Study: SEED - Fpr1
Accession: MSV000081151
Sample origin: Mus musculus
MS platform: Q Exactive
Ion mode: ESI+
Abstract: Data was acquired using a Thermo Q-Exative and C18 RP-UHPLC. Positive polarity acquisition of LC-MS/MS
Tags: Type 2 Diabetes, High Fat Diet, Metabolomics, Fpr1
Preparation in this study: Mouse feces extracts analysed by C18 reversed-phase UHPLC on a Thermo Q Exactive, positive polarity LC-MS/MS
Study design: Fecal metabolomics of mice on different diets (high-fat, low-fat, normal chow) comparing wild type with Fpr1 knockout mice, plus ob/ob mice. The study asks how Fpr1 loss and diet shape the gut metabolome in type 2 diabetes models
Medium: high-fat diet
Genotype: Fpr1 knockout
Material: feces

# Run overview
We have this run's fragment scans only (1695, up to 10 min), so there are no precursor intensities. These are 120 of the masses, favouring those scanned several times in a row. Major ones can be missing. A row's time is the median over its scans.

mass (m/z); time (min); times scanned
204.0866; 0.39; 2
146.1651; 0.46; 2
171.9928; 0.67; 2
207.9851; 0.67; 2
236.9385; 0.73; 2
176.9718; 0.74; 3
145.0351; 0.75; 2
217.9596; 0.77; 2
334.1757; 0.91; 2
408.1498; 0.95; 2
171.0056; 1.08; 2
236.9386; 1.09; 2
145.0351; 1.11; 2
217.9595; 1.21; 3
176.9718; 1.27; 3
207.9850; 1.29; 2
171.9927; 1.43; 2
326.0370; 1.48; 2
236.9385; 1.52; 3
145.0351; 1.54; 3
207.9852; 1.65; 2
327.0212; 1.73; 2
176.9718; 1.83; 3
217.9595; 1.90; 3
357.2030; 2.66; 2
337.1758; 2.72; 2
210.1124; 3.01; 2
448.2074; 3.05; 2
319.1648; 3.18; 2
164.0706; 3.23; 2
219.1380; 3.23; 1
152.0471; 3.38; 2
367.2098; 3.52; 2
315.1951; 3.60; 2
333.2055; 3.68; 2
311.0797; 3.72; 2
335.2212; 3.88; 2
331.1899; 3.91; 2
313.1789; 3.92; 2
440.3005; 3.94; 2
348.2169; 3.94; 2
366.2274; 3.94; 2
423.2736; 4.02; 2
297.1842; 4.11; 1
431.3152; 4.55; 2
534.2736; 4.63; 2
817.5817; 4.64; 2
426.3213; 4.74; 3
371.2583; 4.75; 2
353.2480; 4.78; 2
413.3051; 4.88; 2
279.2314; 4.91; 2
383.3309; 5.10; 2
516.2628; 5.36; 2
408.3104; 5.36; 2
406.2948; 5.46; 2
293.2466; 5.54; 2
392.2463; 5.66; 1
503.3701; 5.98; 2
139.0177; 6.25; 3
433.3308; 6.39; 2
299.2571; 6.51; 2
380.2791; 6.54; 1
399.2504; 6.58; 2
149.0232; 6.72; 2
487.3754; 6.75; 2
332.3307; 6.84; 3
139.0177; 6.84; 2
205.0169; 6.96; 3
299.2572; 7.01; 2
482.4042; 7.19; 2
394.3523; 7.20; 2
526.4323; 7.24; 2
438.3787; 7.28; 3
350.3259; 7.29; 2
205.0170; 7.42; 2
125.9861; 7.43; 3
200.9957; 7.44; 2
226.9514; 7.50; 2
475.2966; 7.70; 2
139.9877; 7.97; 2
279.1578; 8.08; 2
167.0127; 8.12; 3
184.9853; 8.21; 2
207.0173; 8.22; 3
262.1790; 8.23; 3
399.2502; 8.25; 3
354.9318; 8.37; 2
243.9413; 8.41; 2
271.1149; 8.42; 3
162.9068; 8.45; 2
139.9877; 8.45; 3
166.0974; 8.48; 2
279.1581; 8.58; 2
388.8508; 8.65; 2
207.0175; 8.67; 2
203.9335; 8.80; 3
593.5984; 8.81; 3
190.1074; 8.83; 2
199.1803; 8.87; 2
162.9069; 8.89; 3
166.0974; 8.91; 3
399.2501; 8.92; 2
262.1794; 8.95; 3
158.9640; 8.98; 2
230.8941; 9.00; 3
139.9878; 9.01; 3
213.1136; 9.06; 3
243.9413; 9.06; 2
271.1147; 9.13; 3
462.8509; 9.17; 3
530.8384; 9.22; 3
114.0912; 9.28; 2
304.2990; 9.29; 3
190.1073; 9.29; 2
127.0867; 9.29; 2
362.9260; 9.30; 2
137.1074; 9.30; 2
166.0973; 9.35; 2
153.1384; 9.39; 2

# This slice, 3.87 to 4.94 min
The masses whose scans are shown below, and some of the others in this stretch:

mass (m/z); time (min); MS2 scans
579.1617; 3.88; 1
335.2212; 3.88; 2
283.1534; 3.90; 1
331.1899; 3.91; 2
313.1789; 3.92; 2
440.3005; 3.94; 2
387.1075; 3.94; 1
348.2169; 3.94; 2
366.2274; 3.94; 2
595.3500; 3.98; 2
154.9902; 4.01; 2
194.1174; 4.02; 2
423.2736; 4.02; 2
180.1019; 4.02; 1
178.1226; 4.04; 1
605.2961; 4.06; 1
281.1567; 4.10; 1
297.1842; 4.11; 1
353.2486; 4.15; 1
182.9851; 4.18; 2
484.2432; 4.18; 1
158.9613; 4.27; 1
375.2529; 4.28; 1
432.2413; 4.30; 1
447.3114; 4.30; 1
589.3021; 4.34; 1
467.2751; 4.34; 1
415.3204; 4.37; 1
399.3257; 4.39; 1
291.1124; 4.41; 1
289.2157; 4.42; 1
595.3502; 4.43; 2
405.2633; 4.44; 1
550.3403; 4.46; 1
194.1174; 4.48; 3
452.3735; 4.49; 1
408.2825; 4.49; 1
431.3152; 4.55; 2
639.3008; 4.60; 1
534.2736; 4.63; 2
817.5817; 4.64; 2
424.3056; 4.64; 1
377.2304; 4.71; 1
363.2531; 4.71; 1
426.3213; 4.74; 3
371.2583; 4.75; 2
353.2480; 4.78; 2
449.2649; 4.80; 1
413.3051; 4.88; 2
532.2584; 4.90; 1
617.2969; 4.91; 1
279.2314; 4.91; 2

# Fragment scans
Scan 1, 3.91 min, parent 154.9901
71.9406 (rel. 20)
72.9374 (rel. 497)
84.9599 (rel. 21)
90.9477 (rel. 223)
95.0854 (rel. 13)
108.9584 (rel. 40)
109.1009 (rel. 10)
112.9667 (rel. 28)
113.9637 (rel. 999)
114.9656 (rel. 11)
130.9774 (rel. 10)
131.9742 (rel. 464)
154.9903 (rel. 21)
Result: Reads as inorganic or metal-containing ion.

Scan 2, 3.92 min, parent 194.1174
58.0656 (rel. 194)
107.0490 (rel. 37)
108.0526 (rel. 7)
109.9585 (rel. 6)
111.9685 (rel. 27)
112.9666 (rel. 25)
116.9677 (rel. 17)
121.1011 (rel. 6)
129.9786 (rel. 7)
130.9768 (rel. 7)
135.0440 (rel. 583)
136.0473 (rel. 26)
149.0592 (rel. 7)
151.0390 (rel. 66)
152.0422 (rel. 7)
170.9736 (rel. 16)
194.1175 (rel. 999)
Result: Tentatively (4-carboxyphenyl)methyl-trimethylazanium, C[N+](C)(C)Cc1ccc(C(=O)O)cc1 (C11H16NO2, [M]+).
Peaks:
  m/z 194.1175 C11H16NO2+ (precursor)
  m/z 135.0440 C8H7O2+ loss of C3H9N
  m/z 107.0490 C7H7O+ loss of C4H9NO
  m/z 58.0656 C3H8N+
Candidates for C11H16NO2 [M]+, with the chance of each:
  0.57 (4-carboxyphenyl)methyl-trimethylazanium, C[N+](C)(C)Cc1ccc(C(=O)O)cc1
  0.06 (3-carboxyphenyl)methyl-trimethylazanium, C[N+](C)(C)Cc1cccc(C(=O)O)c1
  0.37 other

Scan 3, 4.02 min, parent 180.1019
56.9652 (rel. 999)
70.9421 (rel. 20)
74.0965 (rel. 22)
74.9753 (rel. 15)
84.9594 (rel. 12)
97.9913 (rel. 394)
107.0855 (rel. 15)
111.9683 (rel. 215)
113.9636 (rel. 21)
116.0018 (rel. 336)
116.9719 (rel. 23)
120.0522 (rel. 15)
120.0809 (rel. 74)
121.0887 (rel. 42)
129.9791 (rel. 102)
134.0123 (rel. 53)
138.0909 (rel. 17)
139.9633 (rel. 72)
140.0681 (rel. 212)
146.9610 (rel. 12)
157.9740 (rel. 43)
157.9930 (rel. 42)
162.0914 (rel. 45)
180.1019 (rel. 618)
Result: Ion formula C10H14NO2+; adduct and structure open. A better scan would help confirm this. Some main peaks are unassigned, so the spectrum may be mixed.

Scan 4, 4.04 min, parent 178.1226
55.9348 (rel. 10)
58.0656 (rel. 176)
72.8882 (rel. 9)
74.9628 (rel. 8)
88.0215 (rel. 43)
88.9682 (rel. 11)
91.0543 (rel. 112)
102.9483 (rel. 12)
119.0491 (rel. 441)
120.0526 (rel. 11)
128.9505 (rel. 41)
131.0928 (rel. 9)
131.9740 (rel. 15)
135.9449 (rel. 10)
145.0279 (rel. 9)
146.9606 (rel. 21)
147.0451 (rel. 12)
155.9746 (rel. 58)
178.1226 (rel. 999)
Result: [M]+ of C11H16NO, probably trimethyl(phenacyl)azanium, C[N+](C)(C)CC(=O)c1ccccc1. A better scan would help confirm this.
Peaks:
  m/z 178.1226 C11H16NO+ (precursor)
  m/z 119.0491 C8H7O+ (*CC(=O)c1ccccc1)
  m/z 91.0543 C7H7+ loss of C4H9NO
  m/z 58.0656 C3H8N+ dimethyliminium
Candidates for C11H16NO [M]+, with the chance of each:
  0.72 trimethyl(phenacyl)azanium, C[N+](C)(C)CC(=O)c1ccccc1
  0.28 other

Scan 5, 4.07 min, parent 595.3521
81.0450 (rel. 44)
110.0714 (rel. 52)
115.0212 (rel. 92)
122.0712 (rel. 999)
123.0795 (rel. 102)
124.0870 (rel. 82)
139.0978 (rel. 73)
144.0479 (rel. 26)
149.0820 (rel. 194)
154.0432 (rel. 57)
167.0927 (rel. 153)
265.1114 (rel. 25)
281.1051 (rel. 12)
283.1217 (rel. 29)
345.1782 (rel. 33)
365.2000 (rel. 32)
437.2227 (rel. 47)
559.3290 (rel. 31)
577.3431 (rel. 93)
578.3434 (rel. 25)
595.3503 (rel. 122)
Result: Low-mass fragments fit 167.0927 C7H11N4O+, 149.0820 C7H9N4+, 139.0978 C6H11N4+, 124.0870 C6H10N3+, 122.0712 C6H8N3+, 110.0714 C5H8N3+.

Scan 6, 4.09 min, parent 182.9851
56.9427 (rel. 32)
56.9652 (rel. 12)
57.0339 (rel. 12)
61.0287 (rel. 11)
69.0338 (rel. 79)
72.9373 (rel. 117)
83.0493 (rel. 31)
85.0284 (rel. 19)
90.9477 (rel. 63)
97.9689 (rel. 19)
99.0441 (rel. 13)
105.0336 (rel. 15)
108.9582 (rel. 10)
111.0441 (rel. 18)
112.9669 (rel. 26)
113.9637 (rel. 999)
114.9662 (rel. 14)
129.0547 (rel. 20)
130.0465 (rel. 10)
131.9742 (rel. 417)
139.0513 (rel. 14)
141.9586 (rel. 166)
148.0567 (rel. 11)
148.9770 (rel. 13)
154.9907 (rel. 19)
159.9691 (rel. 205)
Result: Reads as inorganic or metal-containing ion.

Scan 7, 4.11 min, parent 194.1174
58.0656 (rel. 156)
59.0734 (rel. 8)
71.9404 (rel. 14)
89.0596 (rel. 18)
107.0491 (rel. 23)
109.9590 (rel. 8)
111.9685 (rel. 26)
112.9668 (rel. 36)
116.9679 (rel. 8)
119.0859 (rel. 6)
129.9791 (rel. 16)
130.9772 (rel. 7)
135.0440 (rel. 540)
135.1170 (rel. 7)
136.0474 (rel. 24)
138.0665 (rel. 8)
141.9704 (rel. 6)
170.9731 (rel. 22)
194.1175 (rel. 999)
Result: Tentatively (4-carboxyphenyl)methyl-trimethylazanium, C[N+](C)(C)Cc1ccc(C(=O)O)cc1 (C11H16NO2, [M]+).
Peaks:
  m/z 194.1175 C11H16NO2+ (precursor)
  m/z 135.0440 C8H7O2+ loss of C3H9N
  m/z 107.0491 C7H7O+ loss of C4H9NO
  m/z 58.0656 C3H8N+
Candidates for C11H16NO2 [M]+, with the chance of each:
  0.57 (4-carboxyphenyl)methyl-trimethylazanium, C[N+](C)(C)Cc1ccc(C(=O)O)cc1
  0.06 (3-carboxyphenyl)methyl-trimethylazanium, C[N+](C)(C)Cc1cccc(C(=O)O)c1
  0.37 other

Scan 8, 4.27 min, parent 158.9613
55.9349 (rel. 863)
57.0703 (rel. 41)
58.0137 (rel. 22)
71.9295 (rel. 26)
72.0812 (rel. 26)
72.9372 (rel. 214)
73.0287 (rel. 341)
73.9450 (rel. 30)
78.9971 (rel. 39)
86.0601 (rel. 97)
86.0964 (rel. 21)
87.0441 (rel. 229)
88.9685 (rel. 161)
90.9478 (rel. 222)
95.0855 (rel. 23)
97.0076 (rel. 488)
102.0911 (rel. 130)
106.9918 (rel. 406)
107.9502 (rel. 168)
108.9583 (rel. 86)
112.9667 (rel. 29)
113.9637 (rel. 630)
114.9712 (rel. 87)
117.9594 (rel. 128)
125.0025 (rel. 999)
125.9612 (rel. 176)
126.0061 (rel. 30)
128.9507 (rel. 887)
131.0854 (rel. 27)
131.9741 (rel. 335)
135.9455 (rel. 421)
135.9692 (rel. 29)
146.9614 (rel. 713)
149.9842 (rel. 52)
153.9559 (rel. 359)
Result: Reads as salt cluster ion.

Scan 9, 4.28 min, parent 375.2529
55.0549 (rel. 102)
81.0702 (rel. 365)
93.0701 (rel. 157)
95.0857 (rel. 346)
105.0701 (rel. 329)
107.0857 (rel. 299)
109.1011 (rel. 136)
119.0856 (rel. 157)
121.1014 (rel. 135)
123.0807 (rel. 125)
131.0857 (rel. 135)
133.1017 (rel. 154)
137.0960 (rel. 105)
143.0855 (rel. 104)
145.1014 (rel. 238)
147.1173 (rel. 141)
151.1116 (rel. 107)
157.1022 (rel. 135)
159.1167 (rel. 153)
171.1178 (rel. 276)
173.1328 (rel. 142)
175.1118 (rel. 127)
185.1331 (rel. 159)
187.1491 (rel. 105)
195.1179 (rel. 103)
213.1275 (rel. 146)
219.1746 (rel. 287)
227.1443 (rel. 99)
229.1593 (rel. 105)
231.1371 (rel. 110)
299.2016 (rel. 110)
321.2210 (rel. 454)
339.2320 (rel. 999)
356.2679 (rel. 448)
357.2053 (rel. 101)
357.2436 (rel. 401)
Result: Ion C23H35O4+, likely [M+H]+ of C23H34O4; structure open.
Peaks:
  m/z 357.2436 C23H33O3+ loss of H2O
  m/z 339.2320 C23H31O2+ loss of 2 H2O
  m/z 321.2210 C23H29O+ loss of 3 H2O
  m/z 299.2016 C20H27O2+ loss of C3H8O2
  m/z 231.1371 C15H19O2+
  m/z 229.1593 C16H21O+
  m/z 219.1746 C15H23O+
  m/z 213.1275 C15H17O+
  m/z 185.1331 C14H17+
  m/z 175.1118 C12H15O+
  m/z 173.1328 C13H17+
  m/z 171.1178 C13H15+
  m/z 159.1167 C12H15+
  m/z 151.1116 C10H15O+
  m/z 147.1173 C11H15+
  m/z 145.1014 C11H13+
  m/z 143.0855 C11H11+
  m/z 137.0960 C9H13O+
  m/z 133.1017 C10H13+
  m/z 131.0857 C10H11+
  m/z 123.0807 C8H11O+
  m/z 121.1014 C9H13+
  m/z 119.0856 C9H11+
  m/z 109.1011 C8H13+
  m/z 107.0857 C8H11+
  m/z 105.0701 C8H9+
  m/z 95.0857 C7H11+
  m/z 93.0701 C7H9+
  m/z 81.0702 C6H9+
  m/z 55.0549 C4H7+
Candidates for C23H34O4 [M+H]+, with the chance of each:
  0.18 Rostafuroxin, CC12CCC(O)CC1CCC1C2CCC2(C)C(O)(c3ccoc3)CCC12O
  0.17 Digitoxigenin, CC12CCC(O)CC1CCC1C2CCC2(C)C(C3=CC(=O)OC3)CCC12O
  0.03 CC12CCC(O)CC1CCC1(O)C2CCC2(C)C(C3=CC(=O)OC3)CCC21
  0.62 other

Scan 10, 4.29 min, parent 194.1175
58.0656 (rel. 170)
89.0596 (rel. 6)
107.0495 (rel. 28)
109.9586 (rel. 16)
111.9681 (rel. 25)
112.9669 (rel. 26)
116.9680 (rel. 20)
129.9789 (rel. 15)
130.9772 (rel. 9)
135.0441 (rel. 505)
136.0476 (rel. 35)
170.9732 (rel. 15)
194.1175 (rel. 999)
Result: Tentatively (4-carboxyphenyl)methyl-trimethylazanium, C[N+](C)(C)Cc1ccc(C(=O)O)cc1 (C11H16NO2, [M]+).
Peaks:
  m/z 194.1175 C11H16NO2+ (precursor)
  m/z 135.0441 C8H7O2+ loss of C3H9N
  m/z 107.0495 C7H7O+ loss of C4H9NO
  m/z 58.0656 C3H8N+
Candidates for C11H16NO2 [M]+, with the chance of each:
  0.57 (4-carboxyphenyl)methyl-trimethylazanium, C[N+](C)(C)Cc1ccc(C(=O)O)cc1
  0.06 (3-carboxyphenyl)methyl-trimethylazanium, C[N+](C)(C)Cc1cccc(C(=O)O)c1
  0.37 other

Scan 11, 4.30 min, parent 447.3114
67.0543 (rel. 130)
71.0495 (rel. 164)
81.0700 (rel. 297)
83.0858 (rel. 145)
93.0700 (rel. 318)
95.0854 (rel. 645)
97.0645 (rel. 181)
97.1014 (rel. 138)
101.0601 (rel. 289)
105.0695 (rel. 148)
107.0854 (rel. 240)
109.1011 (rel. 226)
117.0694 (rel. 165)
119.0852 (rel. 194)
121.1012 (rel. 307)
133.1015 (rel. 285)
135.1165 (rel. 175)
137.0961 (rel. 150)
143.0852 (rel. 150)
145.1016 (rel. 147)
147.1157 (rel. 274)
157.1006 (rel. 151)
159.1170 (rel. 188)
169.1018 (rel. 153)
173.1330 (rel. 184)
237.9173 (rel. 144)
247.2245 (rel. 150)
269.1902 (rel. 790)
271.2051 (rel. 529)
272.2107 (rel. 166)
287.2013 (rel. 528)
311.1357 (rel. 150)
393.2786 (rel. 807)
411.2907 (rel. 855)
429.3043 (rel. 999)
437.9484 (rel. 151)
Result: Ion formula C27H43O5+; adduct and structure open.
Peaks:
  m/z 411.2907 C27H39O3+ loss of 2 H2O
  m/z 393.2786 C27H37O2+ loss of 3 H2O
  m/z 287.2013 C19H27O2+
  m/z 271.2051 C19H27O+
  m/z 269.1902 C19H25O+
  m/z 173.1330 C13H17+
  m/z 169.1018 C13H13+
  m/z 159.1170 C12H15+
  m/z 157.1006 C12H13+
  m/z 145.1016 C11H13+
  m/z 143.0852 C11H11+
  m/z 137.0961 C9H13O+
  m/z 135.1165 C10H15+
  m/z 133.1015 C10H13+
  m/z 121.1012 C9H13+
  m/z 119.0852 C9H11+
  m/z 117.0694 C9H9+
  m/z 109.1011 C8H13+
  m/z 107.0854 C8H11+
  m/z 105.0695 C8H9+
  m/z 101.0601 C5H9O2+
  m/z 97.1014 C7H13+
  m/z 97.0645 C6H9O+
  m/z 95.0854 C7H11+
  m/z 93.0700 C7H9+
  m/z 83.0858 C6H11+
  m/z 81.0700 C6H9+
  m/z 71.0495 C4H7O+
  m/z 67.0543 C5H7+

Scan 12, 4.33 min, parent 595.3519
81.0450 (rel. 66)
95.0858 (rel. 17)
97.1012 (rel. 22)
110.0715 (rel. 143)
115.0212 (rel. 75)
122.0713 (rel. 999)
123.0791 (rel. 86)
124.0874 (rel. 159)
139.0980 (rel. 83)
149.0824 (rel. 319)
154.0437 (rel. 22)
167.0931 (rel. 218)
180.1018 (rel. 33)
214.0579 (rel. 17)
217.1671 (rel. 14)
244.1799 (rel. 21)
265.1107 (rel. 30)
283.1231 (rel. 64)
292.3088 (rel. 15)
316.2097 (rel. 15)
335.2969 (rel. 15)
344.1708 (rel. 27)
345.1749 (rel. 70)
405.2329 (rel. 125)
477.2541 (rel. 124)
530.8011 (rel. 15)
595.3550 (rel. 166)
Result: Low-mass fragments fit 149.0824 C7H9N4+, 139.0980 C6H11N4+, 122.0713 C6H8N3+, 110.0715 C5H8N3+, 81.0450 C4H5N2+.

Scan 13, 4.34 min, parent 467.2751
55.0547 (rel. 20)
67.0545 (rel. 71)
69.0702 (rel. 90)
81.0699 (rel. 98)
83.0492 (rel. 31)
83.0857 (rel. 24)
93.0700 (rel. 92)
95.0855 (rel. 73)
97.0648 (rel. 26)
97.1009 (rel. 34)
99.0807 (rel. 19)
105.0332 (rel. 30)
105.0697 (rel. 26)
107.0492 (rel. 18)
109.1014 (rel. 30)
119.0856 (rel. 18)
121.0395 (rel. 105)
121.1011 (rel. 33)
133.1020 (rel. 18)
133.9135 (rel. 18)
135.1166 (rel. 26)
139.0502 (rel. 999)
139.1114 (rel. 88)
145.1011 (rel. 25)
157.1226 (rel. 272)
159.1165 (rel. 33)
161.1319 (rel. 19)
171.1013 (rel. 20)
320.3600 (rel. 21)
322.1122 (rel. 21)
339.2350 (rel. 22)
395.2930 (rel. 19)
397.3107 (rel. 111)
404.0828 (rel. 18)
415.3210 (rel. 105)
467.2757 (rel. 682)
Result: Formula candidates: C24H39N2O7+ 0.50. Low-mass fragments fit 157.1226 C9H17O2+, 139.1114 C9H15O+, 139.0502 C6H7N2O2+, 95.0855 C7H11+, 93.0700 C7H9+, 81.0699 C6H9+, 69.0702 C5H9+, 67.0545 C5H7+.

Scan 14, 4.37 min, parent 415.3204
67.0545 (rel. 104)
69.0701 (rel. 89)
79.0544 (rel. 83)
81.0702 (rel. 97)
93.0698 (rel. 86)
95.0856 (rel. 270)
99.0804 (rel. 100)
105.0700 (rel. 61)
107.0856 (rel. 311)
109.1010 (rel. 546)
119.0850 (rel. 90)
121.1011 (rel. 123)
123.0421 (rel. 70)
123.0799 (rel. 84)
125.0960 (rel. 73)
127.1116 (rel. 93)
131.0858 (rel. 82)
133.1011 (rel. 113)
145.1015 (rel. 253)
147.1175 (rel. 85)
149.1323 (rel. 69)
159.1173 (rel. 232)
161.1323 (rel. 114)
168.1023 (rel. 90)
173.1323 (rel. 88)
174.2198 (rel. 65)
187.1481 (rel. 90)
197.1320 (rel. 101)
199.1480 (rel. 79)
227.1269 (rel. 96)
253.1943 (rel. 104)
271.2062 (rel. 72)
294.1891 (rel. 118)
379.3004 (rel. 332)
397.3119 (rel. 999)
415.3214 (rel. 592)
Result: Ion formula C27H43O3+; adduct and structure open. Class: Steroids and steroid derivatives.
Peaks:
  m/z 415.3214 C27H43O3+ (precursor)
  m/z 379.3004 C27H39O+ loss of 2 H2O
  m/z 271.2062 C19H27O+
  m/z 253.1943 C19H25+
  m/z 199.1480 C15H19+
  m/z 197.1320 C15H17+
  m/z 187.1481 C14H19+
  m/z 173.1323 C13H17+
  m/z 161.1323 C12H17+
  m/z 159.1173 C12H15+
  m/z 149.1323 C11H17+
  m/z 147.1175 C11H15+
  m/z 145.1015 C11H13+
  m/z 133.1011 C10H13+
  m/z 131.0858 C10H11+
  m/z 127.1116 C8H15O+
  m/z 125.0960 C8H13O+
  m/z 123.0799 C8H11O+
  m/z 121.1011 C9H13+
  m/z 119.0850 C9H11+
  m/z 109.1010 C8H13+
  m/z 107.0856 C8H11+
  m/z 105.0700 C8H9+
  m/z 99.0804 C6H11O+
  m/z 95.0856 C7H11+
  m/z 93.0698 C7H9+
  m/z 81.0702 C6H9+
  m/z 79.0544 C6H7+
  m/z 69.0701 C5H9+
  m/z 67.0545 C5H7+

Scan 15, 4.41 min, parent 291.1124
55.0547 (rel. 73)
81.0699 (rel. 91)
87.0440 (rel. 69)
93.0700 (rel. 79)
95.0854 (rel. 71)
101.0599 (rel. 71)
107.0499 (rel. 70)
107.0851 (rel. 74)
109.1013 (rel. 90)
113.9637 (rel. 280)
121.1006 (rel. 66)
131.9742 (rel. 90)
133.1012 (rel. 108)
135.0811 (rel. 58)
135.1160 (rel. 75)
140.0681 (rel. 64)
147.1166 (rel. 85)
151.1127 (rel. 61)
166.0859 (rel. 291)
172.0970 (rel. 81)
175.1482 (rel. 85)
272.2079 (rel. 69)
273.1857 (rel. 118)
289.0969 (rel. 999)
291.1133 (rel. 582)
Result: Formula candidates: C18H15N2O2+ 0.46. Low-mass fragments fit 172.0970 C8H14NO3+, 147.1166 C11H15+, 133.1012 C10H13+, 121.1006 C9H13+, 109.1013 C8H13+, 107.0851 C8H11+, 101.0599 C5H9O2+, 95.0854 C7H11+, 93.0700 C7H9+, 87.0440 C4H7O2+, 81.0699 C6H9+, 55.0547 C4H7+.

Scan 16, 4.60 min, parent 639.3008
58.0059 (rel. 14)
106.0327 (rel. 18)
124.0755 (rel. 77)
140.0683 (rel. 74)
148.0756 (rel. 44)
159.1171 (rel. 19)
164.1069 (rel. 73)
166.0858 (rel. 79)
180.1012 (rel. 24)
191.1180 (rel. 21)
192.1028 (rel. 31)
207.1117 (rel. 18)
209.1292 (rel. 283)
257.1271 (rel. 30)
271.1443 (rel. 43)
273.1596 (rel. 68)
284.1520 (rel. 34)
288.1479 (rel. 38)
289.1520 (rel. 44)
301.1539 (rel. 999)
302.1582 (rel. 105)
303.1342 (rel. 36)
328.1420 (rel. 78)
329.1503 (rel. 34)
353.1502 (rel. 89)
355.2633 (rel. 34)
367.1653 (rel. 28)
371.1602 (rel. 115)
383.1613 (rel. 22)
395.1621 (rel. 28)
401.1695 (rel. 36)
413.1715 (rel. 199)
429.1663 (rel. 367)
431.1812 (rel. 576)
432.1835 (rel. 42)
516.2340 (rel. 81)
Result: Low-mass fragments fit 164.1069 C10H14NO+, 124.0755 C7H10NO+.

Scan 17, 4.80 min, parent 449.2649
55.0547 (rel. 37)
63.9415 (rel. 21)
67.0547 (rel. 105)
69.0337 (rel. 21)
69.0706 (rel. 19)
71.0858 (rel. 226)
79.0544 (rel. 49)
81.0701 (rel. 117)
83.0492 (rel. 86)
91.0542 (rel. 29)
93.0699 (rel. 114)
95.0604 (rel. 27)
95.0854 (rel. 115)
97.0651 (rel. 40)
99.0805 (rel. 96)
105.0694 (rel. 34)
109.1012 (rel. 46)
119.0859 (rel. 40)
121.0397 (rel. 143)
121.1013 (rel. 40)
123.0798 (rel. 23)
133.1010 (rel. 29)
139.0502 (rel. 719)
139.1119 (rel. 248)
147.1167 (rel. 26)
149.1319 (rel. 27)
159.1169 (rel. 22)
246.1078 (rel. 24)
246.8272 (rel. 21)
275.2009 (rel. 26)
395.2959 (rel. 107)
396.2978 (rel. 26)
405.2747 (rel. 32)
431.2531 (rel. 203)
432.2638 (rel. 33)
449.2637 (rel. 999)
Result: Best ion formula, uncertain: C27H38NaO4+. This ion alone may not settle the call.

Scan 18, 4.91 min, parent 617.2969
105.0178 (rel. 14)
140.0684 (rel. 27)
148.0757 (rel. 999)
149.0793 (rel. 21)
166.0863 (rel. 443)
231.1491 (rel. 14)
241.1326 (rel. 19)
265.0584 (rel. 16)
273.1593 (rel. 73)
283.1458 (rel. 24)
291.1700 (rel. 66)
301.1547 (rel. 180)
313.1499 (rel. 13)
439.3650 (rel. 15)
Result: Formula candidates: C29H46N4NaO7S+ 0.10.

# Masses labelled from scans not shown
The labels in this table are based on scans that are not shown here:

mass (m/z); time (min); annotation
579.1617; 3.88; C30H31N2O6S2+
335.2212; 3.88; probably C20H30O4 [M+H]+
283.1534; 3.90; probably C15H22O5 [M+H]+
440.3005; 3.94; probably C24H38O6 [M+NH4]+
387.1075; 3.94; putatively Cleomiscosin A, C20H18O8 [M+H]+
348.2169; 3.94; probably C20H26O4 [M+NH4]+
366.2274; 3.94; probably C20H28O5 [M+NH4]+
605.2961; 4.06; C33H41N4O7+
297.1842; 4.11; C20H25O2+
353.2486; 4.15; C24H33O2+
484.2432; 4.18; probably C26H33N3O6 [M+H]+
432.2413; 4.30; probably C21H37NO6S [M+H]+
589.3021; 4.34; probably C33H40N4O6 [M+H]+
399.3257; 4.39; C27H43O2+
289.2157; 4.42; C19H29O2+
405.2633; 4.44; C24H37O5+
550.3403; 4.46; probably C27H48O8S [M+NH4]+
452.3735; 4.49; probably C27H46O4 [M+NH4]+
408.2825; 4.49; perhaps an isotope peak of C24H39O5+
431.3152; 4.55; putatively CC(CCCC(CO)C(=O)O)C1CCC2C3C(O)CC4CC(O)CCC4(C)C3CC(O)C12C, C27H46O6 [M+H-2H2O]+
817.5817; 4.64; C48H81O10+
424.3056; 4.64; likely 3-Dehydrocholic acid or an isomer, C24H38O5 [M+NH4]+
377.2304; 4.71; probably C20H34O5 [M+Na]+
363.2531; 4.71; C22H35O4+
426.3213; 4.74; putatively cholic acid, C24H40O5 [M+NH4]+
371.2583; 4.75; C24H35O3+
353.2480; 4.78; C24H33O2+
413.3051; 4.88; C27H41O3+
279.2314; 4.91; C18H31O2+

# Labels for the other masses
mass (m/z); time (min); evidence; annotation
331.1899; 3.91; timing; probably [M+H-H2O]+ of the molecule that gives 366.2274 (C20H28O5)
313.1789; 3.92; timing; probably [M+H-2H2O]+ of the molecule that gives 366.2274 (C20H28O5)
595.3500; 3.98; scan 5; unlabelled
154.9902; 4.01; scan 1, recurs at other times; probably an inorganic or metal-containing ion (perhaps background, or a peak's tail)
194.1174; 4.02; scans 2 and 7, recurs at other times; tentatively (4-carboxyphenyl)methyl-trimethylazanium, C11H16NO2 [M]+, usually a lab contaminant (perhaps background, or a peak's tail)
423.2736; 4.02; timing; probably [M+H]+ of the molecule that gives 440.3005 (C24H38O6)
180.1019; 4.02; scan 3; probably C10H14NO2+ (the spectrum may be mixed)
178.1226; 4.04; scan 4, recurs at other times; likely trimethyl(phenacyl)azanium, C11H16NO [M]+ (perhaps background, or a peak's tail)
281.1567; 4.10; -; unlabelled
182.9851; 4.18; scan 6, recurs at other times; probably an inorganic or metal-containing ion (perhaps background, or a peak's tail)
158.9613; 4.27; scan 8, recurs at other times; probably a salt cluster ion (perhaps background, or a peak's tail)
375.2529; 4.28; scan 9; probably C23H34O4 [M+H]+
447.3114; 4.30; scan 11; C27H43O5+
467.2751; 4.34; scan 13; unlabelled
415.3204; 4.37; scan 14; C27H43O3+
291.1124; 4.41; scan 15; unlabelled
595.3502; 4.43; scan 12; unlabelled
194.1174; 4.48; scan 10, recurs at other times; tentatively (4-carboxyphenyl)methyl-trimethylazanium, C11H16NO2 [M]+, usually a lab contaminant (perhaps background, or a peak's tail)
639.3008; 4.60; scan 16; unlabelled
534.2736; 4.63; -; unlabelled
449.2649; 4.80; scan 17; tentatively C27H38NaO4+
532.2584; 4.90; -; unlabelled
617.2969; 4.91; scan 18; unlabelled

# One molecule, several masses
- At 3.94 min, 2 masses probably come from one molecule, C24H38O6: 440.3005 [M+NH4]+ and 423.2736 [M+H]+.
- At 3.94 min, 3 masses probably come from one molecule, C20H28O5: 366.2274 [M+NH4]+, 331.1899 [M+H-H2O]+ and 313.1789 [M+H-2H2O]+.